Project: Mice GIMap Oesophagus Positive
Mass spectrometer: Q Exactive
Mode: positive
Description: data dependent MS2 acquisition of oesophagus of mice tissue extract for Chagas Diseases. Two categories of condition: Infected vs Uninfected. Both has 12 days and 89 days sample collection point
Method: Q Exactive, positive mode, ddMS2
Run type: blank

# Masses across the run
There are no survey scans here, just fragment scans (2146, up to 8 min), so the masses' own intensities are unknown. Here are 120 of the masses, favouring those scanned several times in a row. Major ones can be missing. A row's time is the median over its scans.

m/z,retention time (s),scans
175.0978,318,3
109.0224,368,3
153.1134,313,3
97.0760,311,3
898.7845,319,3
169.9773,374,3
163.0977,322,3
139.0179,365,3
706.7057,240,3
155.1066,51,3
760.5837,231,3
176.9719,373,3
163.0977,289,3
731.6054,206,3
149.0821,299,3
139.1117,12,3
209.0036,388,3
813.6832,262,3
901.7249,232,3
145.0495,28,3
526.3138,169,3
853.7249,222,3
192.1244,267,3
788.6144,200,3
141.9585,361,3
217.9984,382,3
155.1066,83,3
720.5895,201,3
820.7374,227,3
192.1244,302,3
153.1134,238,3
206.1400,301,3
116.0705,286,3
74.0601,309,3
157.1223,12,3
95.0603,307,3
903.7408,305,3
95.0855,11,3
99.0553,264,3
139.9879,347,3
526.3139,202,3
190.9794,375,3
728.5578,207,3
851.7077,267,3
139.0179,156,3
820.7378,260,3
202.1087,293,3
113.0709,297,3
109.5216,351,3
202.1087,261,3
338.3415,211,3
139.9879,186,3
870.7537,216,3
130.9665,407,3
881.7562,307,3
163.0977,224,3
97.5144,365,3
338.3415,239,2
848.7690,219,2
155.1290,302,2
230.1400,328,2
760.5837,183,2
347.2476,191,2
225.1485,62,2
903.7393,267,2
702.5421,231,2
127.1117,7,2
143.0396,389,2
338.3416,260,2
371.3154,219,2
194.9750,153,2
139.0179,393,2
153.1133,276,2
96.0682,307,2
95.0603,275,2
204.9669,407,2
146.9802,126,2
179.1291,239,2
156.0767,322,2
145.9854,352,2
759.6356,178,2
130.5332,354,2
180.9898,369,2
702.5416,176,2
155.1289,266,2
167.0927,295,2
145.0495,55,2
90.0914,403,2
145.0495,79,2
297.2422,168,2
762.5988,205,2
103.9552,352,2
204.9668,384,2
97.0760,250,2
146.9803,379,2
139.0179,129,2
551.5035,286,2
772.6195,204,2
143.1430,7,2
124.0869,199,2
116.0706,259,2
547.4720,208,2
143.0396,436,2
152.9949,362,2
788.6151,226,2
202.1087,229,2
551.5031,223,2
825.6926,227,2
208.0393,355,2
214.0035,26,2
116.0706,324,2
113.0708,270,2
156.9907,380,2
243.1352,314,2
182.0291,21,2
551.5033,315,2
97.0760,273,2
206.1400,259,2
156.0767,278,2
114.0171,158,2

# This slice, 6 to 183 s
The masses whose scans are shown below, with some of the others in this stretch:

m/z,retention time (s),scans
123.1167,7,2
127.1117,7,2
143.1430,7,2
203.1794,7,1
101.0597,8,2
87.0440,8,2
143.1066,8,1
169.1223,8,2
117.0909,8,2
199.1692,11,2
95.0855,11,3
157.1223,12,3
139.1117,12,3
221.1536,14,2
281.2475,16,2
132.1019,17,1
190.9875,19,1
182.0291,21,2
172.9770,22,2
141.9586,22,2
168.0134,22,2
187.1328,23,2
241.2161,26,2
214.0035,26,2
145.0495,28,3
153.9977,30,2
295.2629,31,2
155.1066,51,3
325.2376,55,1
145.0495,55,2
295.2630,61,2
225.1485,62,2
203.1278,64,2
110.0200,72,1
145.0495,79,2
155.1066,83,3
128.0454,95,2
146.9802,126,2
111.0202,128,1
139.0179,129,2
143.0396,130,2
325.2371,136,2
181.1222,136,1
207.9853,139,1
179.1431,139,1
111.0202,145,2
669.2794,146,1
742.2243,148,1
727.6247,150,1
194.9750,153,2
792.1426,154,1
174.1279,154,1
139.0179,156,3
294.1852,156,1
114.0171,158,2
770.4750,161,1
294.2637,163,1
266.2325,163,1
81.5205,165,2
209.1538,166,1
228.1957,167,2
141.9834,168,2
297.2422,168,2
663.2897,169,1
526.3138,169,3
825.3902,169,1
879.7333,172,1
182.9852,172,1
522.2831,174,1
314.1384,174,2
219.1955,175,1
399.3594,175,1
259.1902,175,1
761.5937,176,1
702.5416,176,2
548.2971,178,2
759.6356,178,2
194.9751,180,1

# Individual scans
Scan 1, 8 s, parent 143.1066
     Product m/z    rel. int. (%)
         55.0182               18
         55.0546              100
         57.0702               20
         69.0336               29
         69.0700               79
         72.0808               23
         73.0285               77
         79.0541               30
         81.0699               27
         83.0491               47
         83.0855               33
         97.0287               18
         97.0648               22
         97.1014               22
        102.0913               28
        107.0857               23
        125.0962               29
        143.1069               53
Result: Ion C8H15O2+, likely [M+H]+ of C8H14O2; structure open. Class: Lactones.
Fragment ions: 143.1069 = C8H15O2+ precursor; 125.0962 = C8H13O+ (H2O lost); 107.0857 = C8H11+ (2 H2O lost); 97.1014 = C7H13+ (CH2O2 lost); 97.0648 = C6H9O+ (C2H6O lost); 83.0855 = C6H11+ (C2H4O2 lost); 83.0491 = C5H7O+ (C3H8O lost); 81.0699 = C6H9+ (C2H6O2 lost); 79.0541 = C6H7+; 73.0285 = C3H5O2+ (C5H10 lost); 69.0700 = C5H9+ (C3H6O2 lost); 69.0336 = C4H5O+ (C4H10O lost); 57.0702 = C4H9+ (C4H6O2 lost); 55.0546 = C4H7+ (C4H8O2 lost); 55.0182 = C3H3O+ (C5H12O lost)
Structure candidates for C8H14O2 [M+H]+, most likely first: gamma-Octanolactone, CCCCC1CCC(=O)O1 21%; CCCC1CCCC(=O)O1 15%; 5-butan-2-yloxolan-2-one, CCC(C)C1CCC(=O)O1 3%; other 61%

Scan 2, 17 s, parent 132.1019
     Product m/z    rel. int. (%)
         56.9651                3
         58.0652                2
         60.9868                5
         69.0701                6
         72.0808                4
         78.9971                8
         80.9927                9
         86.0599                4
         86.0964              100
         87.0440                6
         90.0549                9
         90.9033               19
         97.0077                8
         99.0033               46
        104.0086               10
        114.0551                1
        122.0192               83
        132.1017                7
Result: Ion C6H14NO2+, likely [M+H]+ of C6H13NO2; structure open. Much of the strong signal is not assigned to this ion.

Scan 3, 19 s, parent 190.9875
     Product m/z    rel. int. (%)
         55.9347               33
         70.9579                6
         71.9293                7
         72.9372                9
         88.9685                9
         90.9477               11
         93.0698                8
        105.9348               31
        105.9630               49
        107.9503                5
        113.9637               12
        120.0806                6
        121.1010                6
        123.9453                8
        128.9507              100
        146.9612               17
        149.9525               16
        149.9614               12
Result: Reads as inorganic or metal-containing ion.

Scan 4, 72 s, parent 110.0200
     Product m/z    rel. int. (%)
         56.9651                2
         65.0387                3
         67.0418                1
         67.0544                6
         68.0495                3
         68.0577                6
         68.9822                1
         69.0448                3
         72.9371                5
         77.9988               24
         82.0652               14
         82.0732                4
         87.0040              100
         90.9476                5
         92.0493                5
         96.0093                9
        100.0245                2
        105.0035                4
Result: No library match. No formula scored well.

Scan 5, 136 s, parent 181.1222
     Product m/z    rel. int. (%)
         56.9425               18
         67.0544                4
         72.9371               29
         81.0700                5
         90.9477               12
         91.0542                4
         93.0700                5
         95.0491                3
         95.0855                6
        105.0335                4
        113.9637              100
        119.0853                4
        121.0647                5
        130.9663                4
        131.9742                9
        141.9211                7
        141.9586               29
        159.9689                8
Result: Tentative composition C11H17O2+. May be an in-source fragment. Much of the strong signal is not assigned to this ion.

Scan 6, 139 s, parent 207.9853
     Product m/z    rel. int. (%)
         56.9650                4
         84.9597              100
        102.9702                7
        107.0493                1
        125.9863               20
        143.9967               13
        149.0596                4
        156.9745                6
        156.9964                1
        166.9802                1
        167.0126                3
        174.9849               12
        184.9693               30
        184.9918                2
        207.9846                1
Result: Reads as inorganic or metal-containing ion.

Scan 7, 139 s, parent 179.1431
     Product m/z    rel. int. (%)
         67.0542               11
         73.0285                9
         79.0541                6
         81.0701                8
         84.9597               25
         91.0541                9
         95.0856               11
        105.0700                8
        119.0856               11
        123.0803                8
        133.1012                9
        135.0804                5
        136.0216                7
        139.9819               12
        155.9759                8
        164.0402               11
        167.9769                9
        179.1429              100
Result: Tentative composition C12H19O+.
Fragment ions: 179.1429 = C12H19O+ precursor; 135.0804 = C9H11O+ (C3H8 lost); 133.1012 = C10H13+ (C2H6O lost); 123.0803 = C8H11O+ (C4H8 lost); 119.0856 = C9H11+ (C3H8O lost); 105.0700 = C8H9+ (C4H10O lost); 95.0856 = C7H11+ (C5H8O lost); 91.0541 = C7H7+ (C5H12O lost); 81.0701 = C6H9+ (C6H10O lost); 79.0541 = C6H7+ (C6H12O lost); 67.0542 = C5H7+ (C7H12O lost)

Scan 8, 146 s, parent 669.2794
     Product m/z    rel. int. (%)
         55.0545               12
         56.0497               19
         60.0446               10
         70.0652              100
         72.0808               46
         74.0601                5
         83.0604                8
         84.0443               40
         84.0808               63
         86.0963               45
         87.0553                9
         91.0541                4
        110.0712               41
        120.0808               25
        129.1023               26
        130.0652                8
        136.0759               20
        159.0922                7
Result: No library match. No formula scored well. Low-mass fragments fit 136.0759 C8H10NO+, 130.0652 C9H8N+, 129.1023 C6H13N2O+, 120.0808 C8H10N+, 110.0712 C5H8N3+, 87.0553 C3H7N2O+, 86.0963 C5H12N+, 84.0808 C5H10N+, 84.0443 C4H6NO+, 83.0604 C4H7N2+, 72.0808 C4H10N+, 70.0652 C4H8N+, 60.0446 C2H6NO+, 56.0497 C3H6N+, 55.0545 C4H7+.

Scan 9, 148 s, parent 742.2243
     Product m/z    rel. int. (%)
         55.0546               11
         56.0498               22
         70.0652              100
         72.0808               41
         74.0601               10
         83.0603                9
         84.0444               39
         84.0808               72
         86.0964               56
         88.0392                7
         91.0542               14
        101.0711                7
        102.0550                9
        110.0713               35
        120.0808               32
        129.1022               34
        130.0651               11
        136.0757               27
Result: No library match. Ranked ion formulas (unconfirmed): C38H36N3O13+, score 0.18. Low-mass fragments fit 136.0757 C8H10NO+, 130.0651 C9H8N+, 129.1022 C6H13N2O+, 120.0808 C8H10N+, 110.0713 C5H8N3+, 102.0550 C4H8NO2+, 101.0711 C4H9N2O+, 91.0542 C7H7+, 88.0392 C3H6NO2+, 86.0964 C5H12N+, 84.0808 C5H10N+, 84.0444 C4H6NO+, 83.0603 C4H7N2+, 74.0601 C3H8NO+, 72.0808 C4H10N+, 70.0652 C4H8N+, 56.0498 C3H6N+, 55.0546 C4H7+.

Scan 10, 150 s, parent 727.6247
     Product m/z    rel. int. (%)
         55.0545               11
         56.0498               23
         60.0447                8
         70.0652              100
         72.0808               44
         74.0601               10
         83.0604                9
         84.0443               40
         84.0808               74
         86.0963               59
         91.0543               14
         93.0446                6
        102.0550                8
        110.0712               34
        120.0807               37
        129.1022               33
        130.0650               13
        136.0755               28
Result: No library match. No formula scored well. Low-mass fragments fit 136.0755 C8H10NO+, 130.0650 C9H8N+, 129.1022 C6H13N2O+, 120.0807 C8H10N+, 110.0712 C5H8N3+, 102.0550 C4H8NO2+, 93.0446 C5H5N2+, 91.0543 C7H7+, 86.0963 C5H12N+, 84.0808 C5H10N+, 84.0443 C4H6NO+, 83.0604 C4H7N2+, 74.0601 C3H8NO+, 72.0808 C4H10N+, 70.0652 C4H8N+, 60.0447 C2H6NO+, 56.0498 C3H6N+, 55.0545 C4H7+.

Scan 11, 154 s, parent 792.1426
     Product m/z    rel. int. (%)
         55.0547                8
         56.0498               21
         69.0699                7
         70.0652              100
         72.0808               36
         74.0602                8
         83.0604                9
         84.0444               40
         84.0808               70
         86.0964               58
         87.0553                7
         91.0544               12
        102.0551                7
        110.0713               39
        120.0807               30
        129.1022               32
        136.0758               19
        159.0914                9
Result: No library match. No formula scored well. Low-mass fragments fit 159.0914 C10H11N2+, 136.0758 C8H10NO+, 129.1022 C6H13N2O+, 120.0807 C8H10N+, 110.0713 C5H8N3+, 102.0551 C4H8NO2+, 91.0544 C7H7+, 87.0553 C3H7N2O+, 86.0964 C5H12N+, 84.0808 C5H10N+, 84.0444 C4H6NO+, 83.0604 C4H7N2+, 74.0602 C3H8NO+, 72.0808 C4H10N+, 70.0652 C4H8N+, 69.0699 C5H9+, 56.0498 C3H6N+, 55.0547 C4H7+.

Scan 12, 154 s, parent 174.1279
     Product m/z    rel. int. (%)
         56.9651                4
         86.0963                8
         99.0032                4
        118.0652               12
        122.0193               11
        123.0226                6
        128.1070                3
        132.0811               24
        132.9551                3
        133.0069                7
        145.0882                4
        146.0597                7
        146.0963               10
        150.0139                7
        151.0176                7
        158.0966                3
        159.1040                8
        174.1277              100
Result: Ion C12H16N+, likely [M+H]+ of C12H15N; structure open.
Fragment ions: 174.1277 = C12H16N+ precursor; 159.1040 = C11H13N+•; 158.0966 = C11H12N+ (CH4 lost); 146.0963 = C10H12N+ (C2H4 lost); 145.0882 = C10H11N+•; 132.0811 = C9H10N+ (C3H6 lost); 118.0652 = C8H8N+ (C4H8 lost); 86.0963 = C5H12N+ (C7H4 lost)
Structure candidates for C12H15N [M+H]+, most likely first: 2,2,4-Trimethyl-1,2-dihydroquinoline, CC1=CC(C)(C)Nc2ccccc21 28%; other 72%

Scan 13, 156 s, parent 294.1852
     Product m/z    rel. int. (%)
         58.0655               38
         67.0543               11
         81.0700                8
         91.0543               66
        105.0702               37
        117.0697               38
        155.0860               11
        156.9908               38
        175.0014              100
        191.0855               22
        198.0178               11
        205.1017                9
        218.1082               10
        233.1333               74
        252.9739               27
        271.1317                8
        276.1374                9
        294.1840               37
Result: Composition C20H24NO+; not identified further.
Fragment ions: 294.1840 = C20H24NO+ precursor; 233.1333 = C18H17+ (C2H7NO lost); 205.1017 = C16H13+ (C4H11NO lost); 191.0855 = C15H11+ (C5H13NO lost); 155.0860 = C12H11+ (C8H13NO lost); 117.0697 = C9H9+ (C11H15NO lost); 105.0702 = C8H9+ (C12H15NO lost); 91.0543 = C7H7+; 81.0700 = C6H9+; 67.0543 = C5H7+; 58.0655 = C3H8N+

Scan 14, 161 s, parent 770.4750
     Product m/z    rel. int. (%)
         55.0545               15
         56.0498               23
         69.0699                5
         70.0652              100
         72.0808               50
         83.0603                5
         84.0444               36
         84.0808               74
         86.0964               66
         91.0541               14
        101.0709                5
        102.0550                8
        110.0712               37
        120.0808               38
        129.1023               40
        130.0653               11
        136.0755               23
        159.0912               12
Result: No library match. No formula scored well. Low-mass fragments fit 159.0912 C10H11N2+, 136.0755 C8H10NO+, 130.0653 C9H8N+, 129.1023 C6H13N2O+, 120.0808 C8H10N+, 110.0712 C5H8N3+, 102.0550 C4H8NO2+, 101.0709 C4H9N2O+, 91.0541 C7H7+, 86.0964 C5H12N+, 84.0808 C5H10N+, 84.0444 C4H6NO+, 72.0808 C4H10N+, 70.0652 C4H8N+, 56.0498 C3H6N+, 55.0545 C4H7+.

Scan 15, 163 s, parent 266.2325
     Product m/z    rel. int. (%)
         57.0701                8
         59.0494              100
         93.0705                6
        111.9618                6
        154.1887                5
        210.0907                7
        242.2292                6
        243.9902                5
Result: Tentative composition C13H32NO4+. This ion alone may not settle the call.
Fragment ions: 93.0705 = C7H9+; 59.0494 = C3H7O+; 57.0701 = C4H9+

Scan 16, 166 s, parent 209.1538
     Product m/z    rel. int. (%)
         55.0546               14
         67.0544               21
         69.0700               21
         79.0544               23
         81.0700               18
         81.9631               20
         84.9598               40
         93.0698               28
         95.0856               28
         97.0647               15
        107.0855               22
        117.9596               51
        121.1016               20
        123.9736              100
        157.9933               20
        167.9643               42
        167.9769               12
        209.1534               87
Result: Tentative composition C13H21O2+.

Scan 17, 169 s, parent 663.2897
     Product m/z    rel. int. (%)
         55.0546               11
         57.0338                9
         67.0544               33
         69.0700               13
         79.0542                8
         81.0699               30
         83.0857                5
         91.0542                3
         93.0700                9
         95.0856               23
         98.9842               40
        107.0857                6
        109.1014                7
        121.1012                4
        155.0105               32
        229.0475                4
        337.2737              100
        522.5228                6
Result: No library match. Ranked ion formulas (unconfirmed): C27H53O14P2+, score 0.15. Low-mass fragments fit 109.1014 C8H13+, 107.0857 C8H11+, 95.0856 C7H11+, 93.0700 C7H9+, 81.0699 C6H9+, 79.0542 C6H7+, 69.0700 C5H9+, 67.0544 C5H7+, 57.0338 C3H5O+, 55.0546 C4H7+.

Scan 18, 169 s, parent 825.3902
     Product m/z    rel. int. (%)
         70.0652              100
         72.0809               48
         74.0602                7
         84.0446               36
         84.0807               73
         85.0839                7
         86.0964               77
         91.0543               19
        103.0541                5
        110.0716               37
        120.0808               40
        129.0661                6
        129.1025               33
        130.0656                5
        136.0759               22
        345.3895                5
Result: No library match. No formula scored well. Low-mass fragments fit 136.0759 C8H10NO+, 130.0656 C9H8N+, 129.1025 C6H13N2O+, 129.0661 C5H9N2O2+, 120.0808 C8H10N+, 110.0716 C5H8N3+, 103.0541 C8H7+, 91.0543 C7H7+, 86.0964 C5H12N+, 84.0807 C5H10N+, 84.0446 C4H6NO+, 74.0602 C3H8NO+, 72.0809 C4H10N+, 70.0652 C4H8N+.

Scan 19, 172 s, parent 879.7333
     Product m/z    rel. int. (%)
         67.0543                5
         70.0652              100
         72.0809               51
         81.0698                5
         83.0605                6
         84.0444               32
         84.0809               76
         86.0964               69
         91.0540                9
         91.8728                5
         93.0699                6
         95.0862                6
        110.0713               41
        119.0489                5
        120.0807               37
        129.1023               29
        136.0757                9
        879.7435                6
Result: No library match. No formula scored well. Low-mass fragments fit 136.0757 C8H10NO+, 129.1023 C6H13N2O+, 120.0807 C8H10N+, 110.0713 C5H8N3+, 93.0699 C7H9+, 91.0540 C7H7+, 86.0964 C5H12N+, 84.0809 C5H10N+, 84.0444 C4H6NO+, 83.0605 C4H7N2+, 81.0698 C6H9+, 72.0809 C4H10N+, 70.0652 C4H8N+, 67.0543 C5H7+.

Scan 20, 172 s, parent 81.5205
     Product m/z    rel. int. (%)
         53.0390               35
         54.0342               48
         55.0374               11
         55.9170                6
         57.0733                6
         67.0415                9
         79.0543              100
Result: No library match. No formula scored well.

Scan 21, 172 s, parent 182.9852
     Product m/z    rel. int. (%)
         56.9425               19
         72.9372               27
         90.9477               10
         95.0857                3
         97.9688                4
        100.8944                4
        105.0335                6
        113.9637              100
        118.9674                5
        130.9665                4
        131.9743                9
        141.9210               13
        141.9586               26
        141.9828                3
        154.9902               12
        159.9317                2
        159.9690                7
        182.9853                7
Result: Reads as inorganic or metal-containing ion.

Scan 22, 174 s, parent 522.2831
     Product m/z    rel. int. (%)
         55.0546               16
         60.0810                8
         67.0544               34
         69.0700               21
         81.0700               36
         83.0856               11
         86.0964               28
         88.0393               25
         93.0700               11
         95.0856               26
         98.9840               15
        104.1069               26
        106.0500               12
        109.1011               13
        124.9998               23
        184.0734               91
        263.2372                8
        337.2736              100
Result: A weak lead: LPS 18:2, C24H44NO9P, [M+H]+.
Fragment ions: 337.2736 = C21H37O3+ (C3H8NO6P lost); 263.2372 = C18H31O+; 184.0734 = C5H15NO4P+; 124.9998 = C2H6O4P+; 109.1011 = C8H13+; 106.0500 = C3H8NO3+; 104.1069 = C5H14NO+; 98.9840 = H4O4P+; 95.0856 = C7H11+; 93.0700 = C7H9+; 88.0393 = C3H6NO2+; 86.0964 = C5H12N+; 83.0856 = C6H11+; 81.0700 = C6H9+; 69.0700 = C5H9+; 67.0544 = C5H7+; 60.0810 = C3H10N+; 55.0546 = C4H7+

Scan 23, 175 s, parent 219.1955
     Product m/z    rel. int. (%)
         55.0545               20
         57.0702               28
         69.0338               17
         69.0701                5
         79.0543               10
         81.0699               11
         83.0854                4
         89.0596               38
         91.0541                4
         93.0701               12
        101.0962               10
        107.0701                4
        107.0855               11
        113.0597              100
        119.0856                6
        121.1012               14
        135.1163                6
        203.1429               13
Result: Ion C12H27O3+, likely [M+H]+ of C12H26O3; structure open.
Fragment ions: 135.1163 = C10H15+; 121.1012 = C9H13+; 107.0855 = C8H11+; 107.0701 = C4H11O3+ (C8H16 lost); 101.0962 = C6H13O+ (C6H14O2 lost); 93.0701 = C7H9+; 83.0854 = C6H11+; 81.0699 = C6H9+; 79.0543 = C6H7+; 69.0701 = C5H9+; 69.0338 = C4H5O+; 57.0702 = C4H9+ (C8H18O3 lost); 55.0545 = C4H7+
Structure candidates for C12H26O3 [M+H]+, most likely first: 1-[2-(2-butoxyethoxy)ethoxy]butane, CCCCOCCOCCOCCCC 33%; other 67%

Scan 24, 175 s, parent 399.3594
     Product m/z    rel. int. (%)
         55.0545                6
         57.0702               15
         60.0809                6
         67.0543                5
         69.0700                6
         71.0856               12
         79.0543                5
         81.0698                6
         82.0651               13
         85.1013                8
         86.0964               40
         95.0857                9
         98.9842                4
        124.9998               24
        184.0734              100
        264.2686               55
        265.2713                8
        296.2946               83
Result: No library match. No formula scored well. Low-mass fragments fit 95.0857 C7H11+, 86.0964 C5H12N+, 85.1013 C6H13+, 82.0651 C5H8N+, 81.0698 C6H9+, 79.0543 C6H7+, 71.0856 C5H11+, 69.0700 C5H9+, 60.0809 C3H10N+, 57.0702 C4H9+, 55.0545 C4H7+.

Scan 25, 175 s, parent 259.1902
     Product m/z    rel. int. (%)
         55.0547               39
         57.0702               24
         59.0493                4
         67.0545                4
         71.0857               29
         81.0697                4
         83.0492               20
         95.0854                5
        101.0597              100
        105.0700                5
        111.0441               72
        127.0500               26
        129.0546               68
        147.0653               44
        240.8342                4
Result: [M+H]+ of C14H26O4; probably Mono(2-ethylhexyl) adipate, CCCCC(CC)COC(=O)CCCCC(=O)O or a near isomer. Class: Fatty Acyls.
Fragment ions: 147.0653 = C6H11O4+ (C8H16 lost); 129.0546 = C6H9O3+ (C8H18O lost); 111.0441 = C6H7O2+; 105.0700 = C8H9+; 101.0597 = C5H9O2+ (C9H18O2 lost); 95.0854 = C7H11+ (C7H16O4 lost); 83.0492 = C5H7O+ (C9H20O3 lost); 71.0857 = C5H11+ (C9H16O4 lost); 57.0702 = C4H9+; 55.0547 = C4H7+
Structure candidates for C14H26O4 [M+H]+, most likely first: Mono(2-ethylhexyl) adipate, CCCCC(CC)COC(=O)CCCCC(=O)O 40%; Diisobutyl adipate, CC(C)COC(=O)CCCCC(=O)OCC(C)C 4%; other 56%

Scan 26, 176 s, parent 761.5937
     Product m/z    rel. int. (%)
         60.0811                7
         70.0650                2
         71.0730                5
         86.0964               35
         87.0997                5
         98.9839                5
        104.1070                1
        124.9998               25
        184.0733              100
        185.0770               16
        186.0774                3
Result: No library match. No formula scored well. Low-mass fragments fit 86.0964 C5H12N+, 60.0811 C3H10N+.

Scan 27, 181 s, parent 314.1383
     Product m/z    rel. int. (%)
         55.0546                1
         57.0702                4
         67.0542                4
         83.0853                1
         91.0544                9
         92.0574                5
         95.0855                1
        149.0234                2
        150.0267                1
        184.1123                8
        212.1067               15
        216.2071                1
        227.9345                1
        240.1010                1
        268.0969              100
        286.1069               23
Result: [M+H]+ of C18H19NO4, probably Coumarin 314, CCOC(=O)c1cc2cc3c4c(c2oc1=O)CCCN4CCC3.
Fragment ions: 286.1069 = C16H16NO4+ (C2H4 lost); 268.0969 = C16H14NO3+ (C2H6O lost); 212.1067 = C14H14NO+ (C4H6O3 lost); 184.1123 = C13H14N+ (C5H6O4 lost); 91.0544 = C7H7+ benzyl/tropylium
Structure candidates for C18H19NO4 [M+H]+, most likely first: Coumarin 314, CCOC(=O)c1cc2cc3c4c(c2oc1=O)CCCN4CCC3 89%; other 11%

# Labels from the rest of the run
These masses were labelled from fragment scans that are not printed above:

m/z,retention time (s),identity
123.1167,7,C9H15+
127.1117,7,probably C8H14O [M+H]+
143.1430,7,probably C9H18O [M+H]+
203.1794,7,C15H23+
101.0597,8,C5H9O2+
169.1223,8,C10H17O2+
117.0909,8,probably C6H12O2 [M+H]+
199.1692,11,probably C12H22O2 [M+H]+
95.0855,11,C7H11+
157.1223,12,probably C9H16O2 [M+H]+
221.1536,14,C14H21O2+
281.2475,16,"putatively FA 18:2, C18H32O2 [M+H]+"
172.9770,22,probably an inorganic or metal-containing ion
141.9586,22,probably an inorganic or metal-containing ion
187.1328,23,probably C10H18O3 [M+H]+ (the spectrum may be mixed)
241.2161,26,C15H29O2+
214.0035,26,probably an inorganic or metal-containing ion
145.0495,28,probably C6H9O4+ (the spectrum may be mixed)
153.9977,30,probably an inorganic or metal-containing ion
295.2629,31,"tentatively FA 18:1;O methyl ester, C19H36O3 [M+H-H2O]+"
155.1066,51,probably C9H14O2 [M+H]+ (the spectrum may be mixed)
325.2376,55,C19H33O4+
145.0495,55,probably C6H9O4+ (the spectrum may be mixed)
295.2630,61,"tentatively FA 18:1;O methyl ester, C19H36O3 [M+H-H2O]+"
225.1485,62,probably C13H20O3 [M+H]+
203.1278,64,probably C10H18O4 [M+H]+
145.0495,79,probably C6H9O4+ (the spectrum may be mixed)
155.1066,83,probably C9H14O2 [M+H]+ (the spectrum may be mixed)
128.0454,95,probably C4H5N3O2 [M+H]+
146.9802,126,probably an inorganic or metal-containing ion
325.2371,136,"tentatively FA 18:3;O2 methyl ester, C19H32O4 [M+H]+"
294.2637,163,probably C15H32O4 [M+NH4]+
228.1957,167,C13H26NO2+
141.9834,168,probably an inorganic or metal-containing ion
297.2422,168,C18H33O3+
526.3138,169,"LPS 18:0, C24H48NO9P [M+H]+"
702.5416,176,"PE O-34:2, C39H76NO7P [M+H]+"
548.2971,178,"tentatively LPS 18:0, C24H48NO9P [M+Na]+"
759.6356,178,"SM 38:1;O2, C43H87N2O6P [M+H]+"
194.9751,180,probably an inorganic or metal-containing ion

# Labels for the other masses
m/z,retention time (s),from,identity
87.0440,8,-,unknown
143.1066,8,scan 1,probably C8H14O2 [M+H]+
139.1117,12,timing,probably [M+H-H2O]+ of the molecule that gives 157.1223 (C9H16O2)
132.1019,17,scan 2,probably C6H13NO2 [M+H]+ (the spectrum may be mixed)
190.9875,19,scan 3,probably an inorganic or metal-containing ion
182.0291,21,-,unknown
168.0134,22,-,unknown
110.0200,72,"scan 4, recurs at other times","unknown (perhaps background, or a peak's tail)"
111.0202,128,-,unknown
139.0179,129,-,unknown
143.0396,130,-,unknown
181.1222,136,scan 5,tentatively C11H17O2+ (the spectrum may be mixed)
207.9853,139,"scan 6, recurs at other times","probably an inorganic or metal-containing ion (perhaps background, or a peak's tail)"
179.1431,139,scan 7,tentatively C12H19O+
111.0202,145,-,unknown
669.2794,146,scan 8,unknown
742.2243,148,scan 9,unknown
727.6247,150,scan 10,unknown
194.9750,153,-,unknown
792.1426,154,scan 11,unknown
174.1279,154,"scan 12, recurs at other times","probably C12H15N [M+H]+ (perhaps background, or a peak's tail)"
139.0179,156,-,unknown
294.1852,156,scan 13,C20H24NO+
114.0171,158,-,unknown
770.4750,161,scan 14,unknown
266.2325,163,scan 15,tentatively C13H32NO4+
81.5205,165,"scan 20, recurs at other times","unknown (perhaps background, or a peak's tail)"
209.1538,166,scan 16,tentatively C13H21O2+
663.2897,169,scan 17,unknown
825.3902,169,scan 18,unknown
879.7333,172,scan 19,unknown
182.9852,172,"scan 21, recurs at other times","probably an inorganic or metal-containing ion (perhaps background, or a peak's tail)"
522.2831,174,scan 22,"tentatively LPS 18:2, C24H44NO9P [M+H]+"
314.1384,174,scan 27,"likely Coumarin 314, C18H19NO4 [M+H]+, usually a lab contaminant"
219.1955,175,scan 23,probably C12H26O3 [M+H]+
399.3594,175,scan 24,unknown
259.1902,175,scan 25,"likely Mono(2-ethylhexyl) adipate or an isomer, C14H26O4 [M+H]+, usually a lab contaminant"
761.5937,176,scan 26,unknown

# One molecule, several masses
- At 12 s, 2 masses probably come from one molecule, C9H16O2: 157.1223 [M+H]+ and 139.1117 [M+H-H2O]+.